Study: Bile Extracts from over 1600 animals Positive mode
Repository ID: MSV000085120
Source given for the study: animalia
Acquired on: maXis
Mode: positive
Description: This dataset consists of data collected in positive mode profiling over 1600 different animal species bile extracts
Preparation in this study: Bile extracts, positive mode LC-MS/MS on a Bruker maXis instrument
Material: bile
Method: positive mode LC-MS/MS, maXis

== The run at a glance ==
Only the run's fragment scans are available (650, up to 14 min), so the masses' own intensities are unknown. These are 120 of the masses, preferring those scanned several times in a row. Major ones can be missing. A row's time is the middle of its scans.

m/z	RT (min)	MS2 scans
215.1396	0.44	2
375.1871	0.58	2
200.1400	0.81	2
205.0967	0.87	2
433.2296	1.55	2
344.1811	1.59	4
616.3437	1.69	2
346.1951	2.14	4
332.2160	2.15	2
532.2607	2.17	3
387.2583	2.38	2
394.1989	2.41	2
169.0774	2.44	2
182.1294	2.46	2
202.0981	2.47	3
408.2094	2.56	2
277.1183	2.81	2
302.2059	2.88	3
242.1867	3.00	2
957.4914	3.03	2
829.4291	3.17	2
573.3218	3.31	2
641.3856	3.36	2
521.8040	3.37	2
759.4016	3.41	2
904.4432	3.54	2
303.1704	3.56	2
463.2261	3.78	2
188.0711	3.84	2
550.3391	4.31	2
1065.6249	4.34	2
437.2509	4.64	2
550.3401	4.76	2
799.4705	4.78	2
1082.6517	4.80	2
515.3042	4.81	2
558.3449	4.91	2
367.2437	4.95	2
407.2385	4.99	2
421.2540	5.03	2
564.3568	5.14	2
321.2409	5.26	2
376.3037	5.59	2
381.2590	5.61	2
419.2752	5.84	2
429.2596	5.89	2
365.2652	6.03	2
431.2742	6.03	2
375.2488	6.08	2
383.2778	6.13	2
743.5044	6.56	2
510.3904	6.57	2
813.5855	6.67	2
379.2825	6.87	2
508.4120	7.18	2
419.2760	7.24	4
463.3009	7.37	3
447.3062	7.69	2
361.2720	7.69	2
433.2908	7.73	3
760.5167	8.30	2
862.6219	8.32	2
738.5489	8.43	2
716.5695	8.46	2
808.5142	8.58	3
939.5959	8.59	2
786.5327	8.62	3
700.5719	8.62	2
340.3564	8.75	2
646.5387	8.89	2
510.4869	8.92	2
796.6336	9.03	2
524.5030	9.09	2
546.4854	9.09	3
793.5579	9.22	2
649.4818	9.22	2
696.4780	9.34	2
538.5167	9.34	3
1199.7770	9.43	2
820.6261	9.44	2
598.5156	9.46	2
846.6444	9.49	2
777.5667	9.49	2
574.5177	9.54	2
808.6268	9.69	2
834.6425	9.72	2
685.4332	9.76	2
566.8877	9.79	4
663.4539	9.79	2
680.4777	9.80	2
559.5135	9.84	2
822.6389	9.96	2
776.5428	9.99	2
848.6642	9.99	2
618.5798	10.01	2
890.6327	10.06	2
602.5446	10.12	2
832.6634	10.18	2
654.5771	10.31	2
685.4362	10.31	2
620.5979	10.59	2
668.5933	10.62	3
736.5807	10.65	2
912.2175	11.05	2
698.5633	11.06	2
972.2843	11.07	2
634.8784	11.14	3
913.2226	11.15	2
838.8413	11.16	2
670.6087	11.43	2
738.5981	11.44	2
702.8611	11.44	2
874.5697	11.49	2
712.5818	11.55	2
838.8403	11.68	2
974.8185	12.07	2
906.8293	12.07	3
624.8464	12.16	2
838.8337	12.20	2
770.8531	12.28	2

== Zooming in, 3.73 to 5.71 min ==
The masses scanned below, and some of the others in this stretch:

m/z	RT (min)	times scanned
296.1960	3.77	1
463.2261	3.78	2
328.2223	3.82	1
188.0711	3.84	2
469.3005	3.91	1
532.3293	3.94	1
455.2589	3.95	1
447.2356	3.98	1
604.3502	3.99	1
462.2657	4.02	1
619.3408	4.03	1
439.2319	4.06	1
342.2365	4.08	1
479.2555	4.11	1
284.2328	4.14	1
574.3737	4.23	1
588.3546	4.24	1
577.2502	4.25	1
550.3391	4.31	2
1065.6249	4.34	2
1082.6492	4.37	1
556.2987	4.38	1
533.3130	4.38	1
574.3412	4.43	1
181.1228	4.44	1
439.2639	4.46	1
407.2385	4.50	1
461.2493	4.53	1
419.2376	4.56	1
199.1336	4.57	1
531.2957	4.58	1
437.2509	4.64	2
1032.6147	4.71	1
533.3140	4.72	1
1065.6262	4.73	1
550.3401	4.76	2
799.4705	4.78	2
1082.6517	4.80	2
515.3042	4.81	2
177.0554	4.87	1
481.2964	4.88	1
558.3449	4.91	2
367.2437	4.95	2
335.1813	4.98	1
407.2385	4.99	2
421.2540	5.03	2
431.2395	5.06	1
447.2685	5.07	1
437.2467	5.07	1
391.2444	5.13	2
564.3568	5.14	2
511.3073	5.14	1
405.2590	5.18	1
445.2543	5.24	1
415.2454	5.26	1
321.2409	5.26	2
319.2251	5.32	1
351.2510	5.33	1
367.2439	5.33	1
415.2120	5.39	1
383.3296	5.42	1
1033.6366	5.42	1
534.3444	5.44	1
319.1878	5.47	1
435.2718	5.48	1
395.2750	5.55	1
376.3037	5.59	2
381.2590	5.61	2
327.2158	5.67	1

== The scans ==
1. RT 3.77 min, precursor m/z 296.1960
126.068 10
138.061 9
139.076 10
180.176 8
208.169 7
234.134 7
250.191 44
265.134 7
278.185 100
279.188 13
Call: Likely formula C15H25N3O3 ([M+H]+, ion C15H26N3O3+).
Annotated peaks: 139.076 = C8H11O2+; 180.176 = C12H22N+; 208.169 = C13H22NO+ loss of C2H4N2O2; 250.191 = C14H24N3O+ loss of CH2O2; 278.185 = C15H24N3O2+ loss of H2O

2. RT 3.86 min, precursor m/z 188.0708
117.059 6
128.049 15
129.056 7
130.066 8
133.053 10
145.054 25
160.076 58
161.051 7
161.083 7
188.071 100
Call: Ion formula C11H10NO2+; adduct and structure open. This scan alone may not settle the call.
Annotated peaks: 128.049 = C9H6N+ loss of C2H4O2; 130.066 = C9H8N+ loss of C2H2O2; 160.076 = C10H10NO+ loss of CO; 188.071 = C11H10NO2+ precursor

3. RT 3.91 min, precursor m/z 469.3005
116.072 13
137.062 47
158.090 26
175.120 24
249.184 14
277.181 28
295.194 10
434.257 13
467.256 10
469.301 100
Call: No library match. No confident formula. Low-mass fragments fit 116.072 C5H10NO2+.

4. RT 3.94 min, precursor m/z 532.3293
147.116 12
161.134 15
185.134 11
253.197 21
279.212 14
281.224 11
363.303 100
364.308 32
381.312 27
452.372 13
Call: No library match. No confident formula. Losses from the precursor: SO3 to 452.372.

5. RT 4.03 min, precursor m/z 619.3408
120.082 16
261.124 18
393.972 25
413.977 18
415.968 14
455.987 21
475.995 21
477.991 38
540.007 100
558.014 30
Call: Ion formula probably C30H53NO10P+. What was isolated is the M+1 isotope of that ion.

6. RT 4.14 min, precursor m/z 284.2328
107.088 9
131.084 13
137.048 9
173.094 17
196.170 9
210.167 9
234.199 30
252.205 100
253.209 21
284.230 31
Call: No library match. Ranked ion formulas (unconfirmed): C15H30N3O2+, score 0.10. Losses from the precursor: CH4O to 252.205.

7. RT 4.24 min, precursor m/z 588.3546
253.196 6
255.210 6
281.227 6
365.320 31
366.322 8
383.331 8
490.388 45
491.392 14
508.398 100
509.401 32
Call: Ion formula probably C30H51N3NaO7+. This ion alone may not settle the call. Some main peaks are unassigned, so the spectrum may be mixed.

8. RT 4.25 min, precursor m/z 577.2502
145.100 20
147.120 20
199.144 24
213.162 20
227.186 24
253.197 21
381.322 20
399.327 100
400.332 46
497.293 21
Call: Ion formula C27H45O9S2+; adduct and structure open. Some main peaks are unassigned, so the spectrum may be mixed.

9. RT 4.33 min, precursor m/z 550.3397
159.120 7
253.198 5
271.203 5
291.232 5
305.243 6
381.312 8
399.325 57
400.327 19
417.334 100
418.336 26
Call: Ion formula C27H52NO8S+; adduct and structure open.

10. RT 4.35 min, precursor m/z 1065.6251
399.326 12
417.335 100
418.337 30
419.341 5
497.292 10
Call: Ion formula C54H97O16S2+; adduct and structure open.
Ranked candidates for C27H48O8S [2M+H]+: 0.24 5b-Cyprinol sulfate, CC(CCCC(CO)COS(=O)(=O)O)C1CCC2C3C(O)CC4CC(O)CCC4(C)C3CC(O)C12C; 0.07 CC(CCCC(CO)COS(=O)(=O)O)C1CCC2C3C(O)CC4CC(O)CCC4(C)C3C(O)CC12C; 0.03 CC(CCCC(C)(O)COS(=O)(=O)O)C1CCC2C3C(O)CC4CC(O)CCC4(C)C3CC(O)C12C; 0.66 other

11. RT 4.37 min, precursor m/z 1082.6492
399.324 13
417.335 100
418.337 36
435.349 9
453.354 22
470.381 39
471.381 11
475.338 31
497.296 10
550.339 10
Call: Ion formula C54H100NO16S2+; adduct and structure open. This ion alone may not settle the call.
Annotated peaks: 399.324 = C27H43O2+; 471.381 = C31H51O3+

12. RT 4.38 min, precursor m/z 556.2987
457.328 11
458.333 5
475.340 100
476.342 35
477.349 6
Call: Likely formula C27H48O8S ([M+Na]+, ion C27H48NaO8S+). What was isolated is the M+1 isotope of that ion.

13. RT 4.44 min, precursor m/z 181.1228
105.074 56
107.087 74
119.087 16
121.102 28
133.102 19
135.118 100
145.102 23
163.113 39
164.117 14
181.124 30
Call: Tentatively Dihydroactinidiolide, CC1(C)CCCC2(C)OC(=O)C=C12 (C11H16O2, [M+H]+). This scan alone may not settle the call.
Ranked candidates for C11H16O2 [M+H]+: 0.69 Dihydroactinidiolide, CC1(C)CCCC2(C)OC(=O)C=C12; 0.06 3,6,6-trimethyl-4,5,7,7a-tetrahydro-1-benzofuran-2-one, CC1=C2CCC(C)(C)CC2OC1=O; 0.04 3,4-dimethyl-1-oxaspiro[4.5]dec-3-en-2-one, CC1=C(C)C2(CCCCC2)OC1=O; 0.21 other
Annotated peaks: 107.087 = C8H11+ loss of C3H6O2; 121.102 = C9H13+ loss of C2H4O2; 133.102 = C10H13+ loss of CH4O2; 135.118 = C10H15+ loss of CH2O2; 145.102 = C11H13+ loss of 2 H2O; 181.124 = C11H17O2+ precursor

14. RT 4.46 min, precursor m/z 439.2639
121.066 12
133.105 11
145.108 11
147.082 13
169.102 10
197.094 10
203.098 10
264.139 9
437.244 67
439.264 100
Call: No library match. No confident formula.

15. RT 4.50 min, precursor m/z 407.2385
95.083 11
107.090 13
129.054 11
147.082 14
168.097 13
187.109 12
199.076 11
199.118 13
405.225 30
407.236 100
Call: Ion formula probably C21H36NaO6+. This ion alone may not settle the call.

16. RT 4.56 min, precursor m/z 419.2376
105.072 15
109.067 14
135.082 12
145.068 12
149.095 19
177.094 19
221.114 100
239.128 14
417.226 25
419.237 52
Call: Ion formula probably C22H36NaO6+. This scan alone may not settle the call.
Annotated peaks: 149.095 = C10H13O+; 221.114 = C11H18NaO3+; 239.128 = C13H19O4+; 419.237 = C22H36NaO6+ precursor

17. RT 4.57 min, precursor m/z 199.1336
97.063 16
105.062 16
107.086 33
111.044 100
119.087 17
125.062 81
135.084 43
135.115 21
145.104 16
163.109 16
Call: Ion formula probably C11H19O3+. This ion alone may not settle the call.

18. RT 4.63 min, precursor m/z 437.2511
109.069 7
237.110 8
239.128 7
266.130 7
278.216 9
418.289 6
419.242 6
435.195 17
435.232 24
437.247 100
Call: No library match. No confident formula. Losses from the precursor: H2O to 419.242.

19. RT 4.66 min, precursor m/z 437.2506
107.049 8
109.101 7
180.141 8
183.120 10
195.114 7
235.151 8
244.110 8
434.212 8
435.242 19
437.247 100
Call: Ion formula probably C22H38NaO7+. This ion alone may not settle the call.

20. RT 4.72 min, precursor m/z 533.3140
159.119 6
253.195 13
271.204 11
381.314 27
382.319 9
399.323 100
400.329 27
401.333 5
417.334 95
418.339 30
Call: Ion formula C27H49O8S+; adduct and structure open. Some main peaks are unassigned, so the spectrum may be mixed.

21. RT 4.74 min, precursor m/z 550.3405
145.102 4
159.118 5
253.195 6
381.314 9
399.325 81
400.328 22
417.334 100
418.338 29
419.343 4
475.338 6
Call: Ion formula C27H52NO8S+; adduct and structure open.

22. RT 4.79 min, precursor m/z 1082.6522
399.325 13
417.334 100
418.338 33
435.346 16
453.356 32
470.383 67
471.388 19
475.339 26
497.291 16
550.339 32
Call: Ion formula C54H100NO16S2+; adduct and structure open. This ion alone may not settle the call.
Annotated peaks: 417.334 = C27H45O3+

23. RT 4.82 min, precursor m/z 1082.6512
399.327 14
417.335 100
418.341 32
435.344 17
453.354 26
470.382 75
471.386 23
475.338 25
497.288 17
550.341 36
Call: Ion formula C54H100NO16S2+; adduct and structure open. This ion alone may not settle the call.
Annotated peaks: 417.335 = C27H45O3+; 435.344 = C27H47O4+

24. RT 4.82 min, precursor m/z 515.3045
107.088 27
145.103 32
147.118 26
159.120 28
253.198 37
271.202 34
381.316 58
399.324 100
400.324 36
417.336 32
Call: Ion formula C27H47O7S+; adduct and structure open.
Annotated peaks: 145.103 = C8H17S+; 147.118 = C11H15+; 159.120 = C9H19S+; 253.198 = C16H29S+; 381.316 = C24H45OS+; 417.336 = C27H45O3+ loss of H2O4S

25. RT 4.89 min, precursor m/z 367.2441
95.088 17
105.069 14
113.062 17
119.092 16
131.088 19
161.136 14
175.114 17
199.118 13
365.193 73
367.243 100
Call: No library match. No confident formula.

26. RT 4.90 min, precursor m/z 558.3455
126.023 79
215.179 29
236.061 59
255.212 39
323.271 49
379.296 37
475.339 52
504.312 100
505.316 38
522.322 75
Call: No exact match. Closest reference: a known compound, CC(CCC(O)C(C)C(=O)NCCS(=O)(=O)O)C1CCC2C3C(O)CC4CC(O)CCC4(C)C3CC(O)C12C ([M+H-H2O]+ 556.3303), shifted by +2.0157 (+H2). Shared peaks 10, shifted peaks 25. Ion formula C29H52NO7S+. Most simply two more hydrogens (a reduced form), position undetermined. The link is tentative.
Annotated peaks: 126.023 = C2H8NO3S+; 215.179 = C16H23+; 379.296 = C27H39O+; 504.312 = C29H46NO4S+ loss of 3 H2O; 522.322 = C29H48NO5S+ loss of 2 H2O

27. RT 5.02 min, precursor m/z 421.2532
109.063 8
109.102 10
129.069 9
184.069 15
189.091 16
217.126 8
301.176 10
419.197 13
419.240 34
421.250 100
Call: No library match. No confident formula. Low-mass fragments fit 109.102 C8H13+.

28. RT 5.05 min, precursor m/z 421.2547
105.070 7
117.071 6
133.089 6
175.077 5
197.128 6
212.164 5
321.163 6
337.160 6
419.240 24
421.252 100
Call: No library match. No confident formula. Low-mass fragments fit 105.070 C8H9+.

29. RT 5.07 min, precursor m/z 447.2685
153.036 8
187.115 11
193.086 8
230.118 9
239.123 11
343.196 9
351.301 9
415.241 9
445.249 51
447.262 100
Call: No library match. No confident formula. Losses from the precursor: CH4O to 415.241.

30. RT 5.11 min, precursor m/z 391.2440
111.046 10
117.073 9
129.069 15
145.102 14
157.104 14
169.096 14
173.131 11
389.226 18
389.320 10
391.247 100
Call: Ion formula C21H36NaO5+; adduct and structure open. This ion alone may not settle the call.

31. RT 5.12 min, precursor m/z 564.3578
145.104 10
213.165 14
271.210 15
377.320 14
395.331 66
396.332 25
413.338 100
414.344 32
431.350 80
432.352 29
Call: Ion formula C28H54NO8S+; adduct and structure open.

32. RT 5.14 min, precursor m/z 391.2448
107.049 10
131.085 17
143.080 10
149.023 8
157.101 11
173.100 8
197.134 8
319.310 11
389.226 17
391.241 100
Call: Ion formula C21H36NaO5+; adduct and structure open. This ion alone may not settle the call.

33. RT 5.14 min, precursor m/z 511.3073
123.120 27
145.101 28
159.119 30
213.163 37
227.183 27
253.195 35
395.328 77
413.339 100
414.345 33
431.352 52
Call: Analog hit: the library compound | CC(CCCC(C)(O)COS(=O)(=O)O)C1CCC2C3C(O)CC4CC(O)CCC4(C)C3CC(O)C12C | [M+H-2H2O]+ | delta +14.0157 | +CH2. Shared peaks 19, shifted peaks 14. Ion formula C28H47O6S+. Likely change: one more CH2 (methylated form or homolog). The formula is firmer than the structure.
Annotated peaks: 145.101 = C11H13+; 159.119 = C9H19S+; 213.163 = C16H21+; 227.183 = C14H27S+; 253.195 = C19H25+; 413.339 = C28H45O2+ loss of H2O4S; 431.352 = C28H47O3+ loss of SO3

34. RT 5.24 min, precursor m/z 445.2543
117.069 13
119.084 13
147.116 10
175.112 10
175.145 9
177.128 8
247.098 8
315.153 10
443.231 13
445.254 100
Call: Ion formula probably C24H38NaO6+.

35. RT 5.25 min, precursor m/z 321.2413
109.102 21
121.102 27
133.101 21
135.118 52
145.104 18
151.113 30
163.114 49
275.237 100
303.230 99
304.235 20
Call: [M+H]+ of C20H32O3; a weak lead is 12,15-Epoxy-13,14-dimethyloctadeca-12,14,16-trienoic acid, CC=Cc1oc(CCCCCCCCCCC(=O)O)c(C)c1C or something close to it.
Annotated peaks: 109.102 = C8H13+; 121.102 = C9H13+; 133.101 = C10H13+; 275.237 = C19H31O+ loss of CH2O2; 303.230 = C20H31O2+ loss of H2O

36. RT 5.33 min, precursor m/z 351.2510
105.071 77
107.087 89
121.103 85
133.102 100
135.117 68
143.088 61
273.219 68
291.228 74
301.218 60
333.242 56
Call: Ion formula C21H35O4+; adduct and structure open. Some main peaks are unassigned, so the spectrum may be mixed.

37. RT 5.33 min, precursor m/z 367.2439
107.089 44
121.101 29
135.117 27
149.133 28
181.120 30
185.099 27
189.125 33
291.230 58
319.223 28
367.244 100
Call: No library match. No confident formula. Low-mass fragments fit 149.133 C11H17+, 135.117 C10H15+.

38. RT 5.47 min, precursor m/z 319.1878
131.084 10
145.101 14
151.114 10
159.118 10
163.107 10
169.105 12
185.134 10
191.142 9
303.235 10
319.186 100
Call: Ion formula probably C17H28NaO4+. This ion alone may not settle the call.

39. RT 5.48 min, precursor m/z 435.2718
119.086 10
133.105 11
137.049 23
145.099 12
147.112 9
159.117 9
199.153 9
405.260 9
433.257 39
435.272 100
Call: Ion formula probably C25H39O6+. This ion alone may not settle the call.

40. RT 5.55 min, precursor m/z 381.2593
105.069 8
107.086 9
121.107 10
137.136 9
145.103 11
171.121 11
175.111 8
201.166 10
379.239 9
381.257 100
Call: Ion formula probably C20H38NaO5+. This ion alone may not settle the call.

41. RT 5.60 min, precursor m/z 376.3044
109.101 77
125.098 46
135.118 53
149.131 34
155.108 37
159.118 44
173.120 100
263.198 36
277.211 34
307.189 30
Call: Ion formula C20H42NO5+; adduct and structure open.
Annotated peaks: 109.101 = C8H13+; 135.118 = C10H15+; 149.131 = C11H17+; 263.198 = C17H27O2+

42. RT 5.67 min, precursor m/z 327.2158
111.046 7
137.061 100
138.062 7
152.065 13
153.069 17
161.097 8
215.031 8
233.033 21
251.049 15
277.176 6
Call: Ion formula probably C18H31O5+. This ion alone may not settle the call.

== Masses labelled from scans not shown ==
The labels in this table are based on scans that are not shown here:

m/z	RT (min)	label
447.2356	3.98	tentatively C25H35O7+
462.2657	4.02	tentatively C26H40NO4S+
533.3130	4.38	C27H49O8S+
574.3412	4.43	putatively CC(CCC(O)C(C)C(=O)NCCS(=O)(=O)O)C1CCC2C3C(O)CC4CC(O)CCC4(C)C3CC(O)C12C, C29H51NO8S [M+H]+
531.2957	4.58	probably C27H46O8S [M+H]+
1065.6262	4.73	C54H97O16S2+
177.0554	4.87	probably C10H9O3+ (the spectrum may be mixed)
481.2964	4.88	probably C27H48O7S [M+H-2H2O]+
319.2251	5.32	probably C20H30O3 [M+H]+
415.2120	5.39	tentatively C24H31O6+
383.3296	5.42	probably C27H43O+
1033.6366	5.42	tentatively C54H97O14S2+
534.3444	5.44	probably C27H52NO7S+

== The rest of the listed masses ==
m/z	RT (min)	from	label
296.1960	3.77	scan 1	probably C15H25N3O3 [M+H]+
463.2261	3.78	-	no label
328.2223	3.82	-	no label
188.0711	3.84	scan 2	probably C11H10NO2+
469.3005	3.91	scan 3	no label
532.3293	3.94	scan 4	no label
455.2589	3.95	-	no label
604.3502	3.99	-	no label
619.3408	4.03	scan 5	perhaps an isotope peak of C30H53NO10P+
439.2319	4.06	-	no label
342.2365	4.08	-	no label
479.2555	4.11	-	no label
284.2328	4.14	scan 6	no label
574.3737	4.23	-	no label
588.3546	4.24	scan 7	tentatively C30H51N3NaO7+ (the spectrum may be mixed)
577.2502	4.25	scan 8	probably C27H45O9S2+ (the spectrum may be mixed)
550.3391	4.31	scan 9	probably C27H52NO8S+
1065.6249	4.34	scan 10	C54H97O16S2+
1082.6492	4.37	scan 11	probably C54H100NO16S2+
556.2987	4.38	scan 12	perhaps an isotope peak of C27H48NaO8S+
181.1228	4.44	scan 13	tentatively Dihydroactinidiolide, C11H16O2 [M+H]+
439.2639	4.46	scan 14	no label
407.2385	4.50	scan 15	tentatively C21H36NaO6+
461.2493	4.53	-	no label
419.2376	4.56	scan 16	tentatively C22H36NaO6+
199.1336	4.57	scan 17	tentatively C11H19O3+
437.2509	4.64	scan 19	tentatively C22H38NaO7+
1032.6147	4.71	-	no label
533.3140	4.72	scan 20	probably C27H49O8S+ (the spectrum may be mixed)
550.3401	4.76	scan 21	probably C27H52NO8S+
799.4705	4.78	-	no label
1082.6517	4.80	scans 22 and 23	probably C54H100NO16S2+
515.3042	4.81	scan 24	C27H47O7S+
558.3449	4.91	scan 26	C29H52NO7S+
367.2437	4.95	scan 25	no label
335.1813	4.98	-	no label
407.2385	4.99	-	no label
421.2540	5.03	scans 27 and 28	no label
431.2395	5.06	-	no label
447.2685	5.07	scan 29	no label
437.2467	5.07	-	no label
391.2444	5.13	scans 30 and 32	probably C21H36NaO5+
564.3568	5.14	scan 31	probably C28H54NO8S+
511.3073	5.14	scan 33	C28H47O6S+
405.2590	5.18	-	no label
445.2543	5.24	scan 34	tentatively C24H38NaO6+
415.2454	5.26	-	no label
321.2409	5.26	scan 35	tentatively 12,15-Epoxy-13,14-dimethyloctadeca-12,14,16-trienoic acid or an isomer, C20H32O3 [M+H]+
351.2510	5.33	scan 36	probably C21H35O4+ (the spectrum may be mixed)
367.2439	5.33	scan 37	no label
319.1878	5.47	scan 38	tentatively C17H28NaO4+
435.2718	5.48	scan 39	tentatively C25H39O6+
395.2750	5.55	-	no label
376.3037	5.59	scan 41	C20H42NO5+
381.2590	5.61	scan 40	tentatively C20H38NaO5+
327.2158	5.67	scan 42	tentatively C18H31O5+